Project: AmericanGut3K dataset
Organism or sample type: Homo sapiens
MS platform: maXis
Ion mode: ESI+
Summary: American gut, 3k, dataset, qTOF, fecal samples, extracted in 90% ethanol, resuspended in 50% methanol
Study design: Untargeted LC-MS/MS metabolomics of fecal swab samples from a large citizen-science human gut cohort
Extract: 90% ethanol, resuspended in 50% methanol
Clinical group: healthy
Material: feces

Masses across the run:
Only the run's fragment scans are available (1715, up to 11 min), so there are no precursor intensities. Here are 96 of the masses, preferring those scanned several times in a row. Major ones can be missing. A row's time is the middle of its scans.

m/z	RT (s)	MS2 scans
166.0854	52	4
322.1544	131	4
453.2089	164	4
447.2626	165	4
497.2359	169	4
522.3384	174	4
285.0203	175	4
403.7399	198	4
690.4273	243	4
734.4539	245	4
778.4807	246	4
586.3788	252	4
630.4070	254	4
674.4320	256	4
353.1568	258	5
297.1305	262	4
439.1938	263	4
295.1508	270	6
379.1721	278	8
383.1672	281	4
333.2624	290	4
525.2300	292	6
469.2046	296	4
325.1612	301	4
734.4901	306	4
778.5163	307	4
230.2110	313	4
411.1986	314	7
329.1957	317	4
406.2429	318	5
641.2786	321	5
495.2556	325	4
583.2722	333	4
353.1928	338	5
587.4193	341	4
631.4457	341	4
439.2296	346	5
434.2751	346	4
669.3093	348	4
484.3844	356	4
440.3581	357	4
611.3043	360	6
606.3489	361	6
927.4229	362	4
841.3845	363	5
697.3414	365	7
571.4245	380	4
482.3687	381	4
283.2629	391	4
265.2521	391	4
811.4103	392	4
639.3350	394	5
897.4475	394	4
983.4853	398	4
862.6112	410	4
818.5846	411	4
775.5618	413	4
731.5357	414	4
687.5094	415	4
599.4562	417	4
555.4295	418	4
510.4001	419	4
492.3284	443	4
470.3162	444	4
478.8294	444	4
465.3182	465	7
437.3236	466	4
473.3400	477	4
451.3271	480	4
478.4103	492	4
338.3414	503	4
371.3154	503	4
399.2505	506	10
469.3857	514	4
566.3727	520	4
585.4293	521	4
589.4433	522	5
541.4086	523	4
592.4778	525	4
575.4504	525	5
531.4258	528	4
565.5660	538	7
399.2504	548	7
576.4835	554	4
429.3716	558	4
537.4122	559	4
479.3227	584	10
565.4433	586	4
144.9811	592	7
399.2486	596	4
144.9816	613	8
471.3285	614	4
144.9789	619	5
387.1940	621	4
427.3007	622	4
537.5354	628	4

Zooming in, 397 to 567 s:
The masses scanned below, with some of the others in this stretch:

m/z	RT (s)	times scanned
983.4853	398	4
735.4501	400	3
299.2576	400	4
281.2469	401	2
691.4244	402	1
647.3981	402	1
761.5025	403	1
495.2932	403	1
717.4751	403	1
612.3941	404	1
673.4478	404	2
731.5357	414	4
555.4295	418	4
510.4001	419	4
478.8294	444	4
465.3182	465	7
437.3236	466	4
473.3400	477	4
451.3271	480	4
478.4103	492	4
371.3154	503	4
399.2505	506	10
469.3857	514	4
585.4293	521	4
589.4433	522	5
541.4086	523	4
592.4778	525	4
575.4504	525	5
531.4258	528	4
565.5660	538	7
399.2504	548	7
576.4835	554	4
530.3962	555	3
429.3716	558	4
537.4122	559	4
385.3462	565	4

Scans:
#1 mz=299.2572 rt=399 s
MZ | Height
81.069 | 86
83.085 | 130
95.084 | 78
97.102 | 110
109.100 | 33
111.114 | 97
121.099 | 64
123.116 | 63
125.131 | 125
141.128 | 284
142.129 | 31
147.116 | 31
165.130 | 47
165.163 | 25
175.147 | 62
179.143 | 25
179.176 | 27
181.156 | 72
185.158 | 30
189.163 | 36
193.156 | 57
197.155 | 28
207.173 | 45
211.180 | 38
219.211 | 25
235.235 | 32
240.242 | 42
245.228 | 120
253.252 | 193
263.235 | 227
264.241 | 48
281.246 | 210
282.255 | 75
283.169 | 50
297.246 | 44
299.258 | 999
Likely formula C18H34O3 ([M+H]+, ion C18H35O3+). Confidence 0.85.
Assigned peaks:
81.069 = C6H9+
83.085 = C6H11+
109.100 = C8H13+
123.116 = C9H15+
125.131 = C9H17+
141.128 = C9H17O+
147.116 = C11H15+
165.163 = C12H21+
219.211 = C16H27+
253.252 = C17H33O+
263.235 = C18H31O+
281.246 = C18H33O2+
299.258 = C18H35O3+ precursor
Ranked candidates for C18H34O3 [M+H]+:
10-Oxooctadecanoic acid, CCCCCCCCC(=O)CCCCCCCCC(=O)O: 0.26
FA 18:1+1O, CCCCCCCCC1OC1CCCCCCCC(=O)O: 0.05
none of these: 0.69

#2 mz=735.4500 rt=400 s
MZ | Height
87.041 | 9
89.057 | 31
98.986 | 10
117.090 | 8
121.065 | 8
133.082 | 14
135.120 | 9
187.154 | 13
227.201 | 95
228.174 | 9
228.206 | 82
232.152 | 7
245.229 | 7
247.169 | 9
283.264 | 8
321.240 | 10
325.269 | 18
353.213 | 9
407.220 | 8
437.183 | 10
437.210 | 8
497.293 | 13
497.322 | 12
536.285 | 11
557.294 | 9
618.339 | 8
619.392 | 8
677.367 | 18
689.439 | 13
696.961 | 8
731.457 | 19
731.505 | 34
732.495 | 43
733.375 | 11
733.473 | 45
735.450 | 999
Ion formula probably C35H68NaO14+. This ion alone may not settle the call.

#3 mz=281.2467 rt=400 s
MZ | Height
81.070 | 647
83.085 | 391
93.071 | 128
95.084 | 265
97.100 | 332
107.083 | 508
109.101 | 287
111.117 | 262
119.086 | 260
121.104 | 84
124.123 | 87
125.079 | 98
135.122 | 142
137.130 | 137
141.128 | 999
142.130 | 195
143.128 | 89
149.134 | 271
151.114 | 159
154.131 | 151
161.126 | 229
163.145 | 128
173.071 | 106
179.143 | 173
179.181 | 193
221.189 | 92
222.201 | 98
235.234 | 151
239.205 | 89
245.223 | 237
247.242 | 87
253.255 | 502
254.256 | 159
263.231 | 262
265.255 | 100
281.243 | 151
Appears at about the same time as scan 1, and together they fit one molecule, C18H34O3, as [M+H]+ there and [M+H-H2O]+ here. That would make the ion C18H33O2+.

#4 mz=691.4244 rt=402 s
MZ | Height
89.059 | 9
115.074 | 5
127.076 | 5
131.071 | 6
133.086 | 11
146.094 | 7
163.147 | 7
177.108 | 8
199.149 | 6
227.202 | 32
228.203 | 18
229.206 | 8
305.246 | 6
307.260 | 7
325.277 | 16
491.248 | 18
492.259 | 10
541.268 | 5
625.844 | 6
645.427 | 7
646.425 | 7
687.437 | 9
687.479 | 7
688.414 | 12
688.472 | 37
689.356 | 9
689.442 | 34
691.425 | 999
Ion formula probably C33H64NaO13+. This ion alone may not settle the call.

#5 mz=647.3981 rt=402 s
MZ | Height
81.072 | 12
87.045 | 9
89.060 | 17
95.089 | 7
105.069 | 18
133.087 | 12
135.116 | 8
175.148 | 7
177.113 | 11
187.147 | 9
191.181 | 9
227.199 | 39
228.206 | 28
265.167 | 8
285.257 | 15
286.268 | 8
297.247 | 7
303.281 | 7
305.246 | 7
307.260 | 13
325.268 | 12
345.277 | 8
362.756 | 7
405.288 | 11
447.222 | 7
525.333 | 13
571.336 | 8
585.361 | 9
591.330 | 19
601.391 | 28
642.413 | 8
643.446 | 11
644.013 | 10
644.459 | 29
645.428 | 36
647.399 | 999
Neutral losses: CH2O2 to 601.391. Small ions: 135.116 C10H15+, 105.069 C8H9+, 89.060 C4H9O2+. No formula scored well. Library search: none.

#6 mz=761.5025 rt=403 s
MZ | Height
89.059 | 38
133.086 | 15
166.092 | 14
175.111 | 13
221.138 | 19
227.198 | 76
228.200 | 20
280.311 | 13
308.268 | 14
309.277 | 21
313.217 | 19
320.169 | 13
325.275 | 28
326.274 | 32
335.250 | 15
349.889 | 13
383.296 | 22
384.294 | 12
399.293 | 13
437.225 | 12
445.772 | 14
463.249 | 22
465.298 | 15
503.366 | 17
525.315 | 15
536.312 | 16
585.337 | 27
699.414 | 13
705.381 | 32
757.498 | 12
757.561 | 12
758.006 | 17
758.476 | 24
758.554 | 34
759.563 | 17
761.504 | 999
Ion formula probably C40H73O13+. A better scan would help confirm this.

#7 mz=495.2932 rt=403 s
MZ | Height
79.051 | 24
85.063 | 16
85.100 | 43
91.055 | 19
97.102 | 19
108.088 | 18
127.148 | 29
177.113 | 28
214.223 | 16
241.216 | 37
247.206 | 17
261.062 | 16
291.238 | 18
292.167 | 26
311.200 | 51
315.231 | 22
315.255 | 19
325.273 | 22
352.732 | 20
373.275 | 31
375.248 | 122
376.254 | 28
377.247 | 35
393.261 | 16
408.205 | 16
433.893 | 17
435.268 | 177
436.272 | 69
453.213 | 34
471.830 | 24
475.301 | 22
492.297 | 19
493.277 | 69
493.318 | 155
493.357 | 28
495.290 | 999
Ion formula probably C25H44NaO8+.

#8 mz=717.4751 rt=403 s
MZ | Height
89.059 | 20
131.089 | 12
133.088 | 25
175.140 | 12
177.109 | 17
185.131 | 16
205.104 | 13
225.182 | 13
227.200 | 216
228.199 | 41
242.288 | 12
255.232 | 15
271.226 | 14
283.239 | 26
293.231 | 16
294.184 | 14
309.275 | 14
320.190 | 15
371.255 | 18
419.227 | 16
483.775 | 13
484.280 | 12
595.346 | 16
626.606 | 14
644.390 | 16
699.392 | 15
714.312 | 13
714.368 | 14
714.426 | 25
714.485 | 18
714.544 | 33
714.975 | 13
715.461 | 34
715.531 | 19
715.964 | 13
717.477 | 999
Ion formula probably C38H69O12+. A better scan would help confirm this. Confidence 0.68.
Assigned peaks:
89.059 = C4H9O2+
185.131 = C14H17+
227.200 = C14H27O2+
255.232 = C16H31O2+
271.226 = C16H31O3+
293.231 = C15H33O5+
371.255 = C24H35O3+
419.227 = C20H35O9+
717.477 = C38H69O12+ precursor

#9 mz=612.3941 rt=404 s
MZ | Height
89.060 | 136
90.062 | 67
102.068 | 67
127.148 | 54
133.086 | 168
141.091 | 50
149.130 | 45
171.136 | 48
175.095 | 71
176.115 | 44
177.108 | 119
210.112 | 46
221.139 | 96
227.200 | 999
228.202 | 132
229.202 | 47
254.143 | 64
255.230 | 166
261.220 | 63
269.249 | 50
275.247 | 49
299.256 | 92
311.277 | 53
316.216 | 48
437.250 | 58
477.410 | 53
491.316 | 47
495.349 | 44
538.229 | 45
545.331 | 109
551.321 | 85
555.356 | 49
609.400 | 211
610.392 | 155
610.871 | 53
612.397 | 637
Small ions: 141.091 C8H13O2+, 133.086 C6H13O3+, 127.148 C9H19+, 89.060 C4H9O2+. No formula scored well. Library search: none.

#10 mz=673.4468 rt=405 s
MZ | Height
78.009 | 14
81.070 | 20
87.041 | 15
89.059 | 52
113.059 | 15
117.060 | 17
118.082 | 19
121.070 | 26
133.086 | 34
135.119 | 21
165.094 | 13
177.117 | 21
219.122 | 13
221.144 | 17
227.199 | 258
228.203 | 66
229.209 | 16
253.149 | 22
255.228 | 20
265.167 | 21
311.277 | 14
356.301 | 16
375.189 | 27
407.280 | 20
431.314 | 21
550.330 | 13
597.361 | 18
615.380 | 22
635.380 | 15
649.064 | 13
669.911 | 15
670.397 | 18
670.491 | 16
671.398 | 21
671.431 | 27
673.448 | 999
Ion formula probably C36H65O11+. A better scan would help confirm this. Confidence 0.72.
Assigned peaks:
81.070 = C6H9+
89.059 = C4H9O2+
113.059 = C6H9O2+
133.086 = C6H13O3+
219.122 = C10H19O5+
227.199 = C14H27O2+
407.280 = C24H39O5+
673.448 = C36H65O11+ precursor

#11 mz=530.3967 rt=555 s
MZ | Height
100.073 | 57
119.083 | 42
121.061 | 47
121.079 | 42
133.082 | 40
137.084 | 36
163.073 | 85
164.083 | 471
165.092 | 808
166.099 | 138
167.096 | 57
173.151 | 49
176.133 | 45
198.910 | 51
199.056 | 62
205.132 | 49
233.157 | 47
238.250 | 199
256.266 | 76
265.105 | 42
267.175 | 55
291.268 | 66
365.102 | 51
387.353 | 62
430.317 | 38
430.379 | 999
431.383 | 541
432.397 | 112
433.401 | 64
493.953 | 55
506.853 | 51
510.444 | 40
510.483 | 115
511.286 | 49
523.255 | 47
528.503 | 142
The ion is C34H53NNaO2+. This ion alone may not settle the call. Confidence 0.91.
Assigned peaks:
163.073 = C8H12NaO2+
164.083 = C10H12O2+•
165.092 = C10H13O2+
166.099 = C10H14O2+•
267.175 = C19H23O+
291.268 = C20H35O+

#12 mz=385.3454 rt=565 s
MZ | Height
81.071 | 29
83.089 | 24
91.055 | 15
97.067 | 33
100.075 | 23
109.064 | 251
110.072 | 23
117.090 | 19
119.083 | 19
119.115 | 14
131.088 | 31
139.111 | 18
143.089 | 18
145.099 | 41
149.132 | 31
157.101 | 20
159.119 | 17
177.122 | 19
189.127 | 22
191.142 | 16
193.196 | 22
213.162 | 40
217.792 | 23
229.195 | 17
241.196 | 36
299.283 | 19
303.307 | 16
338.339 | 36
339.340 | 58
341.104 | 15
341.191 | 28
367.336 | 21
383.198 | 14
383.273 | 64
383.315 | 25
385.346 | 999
The ion is C27H45O+. Confidence 0.99. Likely class: Steroids and steroid derivatives.
Assigned peaks:
81.071 = C6H9+
91.055 = C7H7+
109.064 = C7H9O+
139.111 = C9H15O+
149.132 = C11H17+
157.101 = C12H13+
189.127 = C13H17O+
191.142 = C13H19O+
193.196 = C14H25+
213.162 = C16H21+
229.195 = C17H25+
241.196 = C18H25+
367.336 = C27H43+
385.346 = C27H45O+ precursor

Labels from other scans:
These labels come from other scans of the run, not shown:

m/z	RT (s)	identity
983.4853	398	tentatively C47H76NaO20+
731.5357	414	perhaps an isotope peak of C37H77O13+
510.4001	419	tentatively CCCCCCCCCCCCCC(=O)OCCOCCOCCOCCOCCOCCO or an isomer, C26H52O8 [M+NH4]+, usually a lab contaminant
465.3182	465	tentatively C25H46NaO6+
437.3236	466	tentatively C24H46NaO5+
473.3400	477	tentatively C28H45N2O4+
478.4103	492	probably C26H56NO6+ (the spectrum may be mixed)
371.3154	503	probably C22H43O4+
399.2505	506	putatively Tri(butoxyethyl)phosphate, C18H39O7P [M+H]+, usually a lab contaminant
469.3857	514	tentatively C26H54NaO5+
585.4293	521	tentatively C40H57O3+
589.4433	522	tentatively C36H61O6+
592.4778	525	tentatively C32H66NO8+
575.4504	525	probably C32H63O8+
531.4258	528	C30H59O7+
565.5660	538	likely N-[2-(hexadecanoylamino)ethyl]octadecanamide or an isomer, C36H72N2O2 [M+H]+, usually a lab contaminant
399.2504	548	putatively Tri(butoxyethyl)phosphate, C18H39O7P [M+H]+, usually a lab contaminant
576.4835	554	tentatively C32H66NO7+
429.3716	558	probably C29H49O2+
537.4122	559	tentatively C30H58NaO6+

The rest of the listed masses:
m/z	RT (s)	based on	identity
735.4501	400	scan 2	tentatively C35H68NaO14+, in a PEG-type series, so probably a contaminant
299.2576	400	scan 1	probably C18H34O3 [M+H]+
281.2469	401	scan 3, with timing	probably [M+H-H2O]+ of the molecule that gives 299.2576 (C18H34O3)
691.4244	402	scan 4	tentatively C33H64NaO13+, in a PEG-type series, so probably a contaminant
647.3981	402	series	probably a PEG-type polymer or detergent, one of a series with steps of C2H4O
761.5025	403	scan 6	tentatively C40H73O13+
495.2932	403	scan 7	tentatively C25H44NaO8+
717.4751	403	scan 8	tentatively C38H69O12+
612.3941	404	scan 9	not assigned
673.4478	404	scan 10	tentatively C36H65O11+
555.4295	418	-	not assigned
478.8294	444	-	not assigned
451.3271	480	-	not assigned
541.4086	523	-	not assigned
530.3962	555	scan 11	probably C34H53NNaO2+
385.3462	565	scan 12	C27H45O+

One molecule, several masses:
- At 400 s, 2 masses probably come from one molecule, C18H34O3: 299.2576 [M+H]+ and 281.2469 [M+H-H2O]+.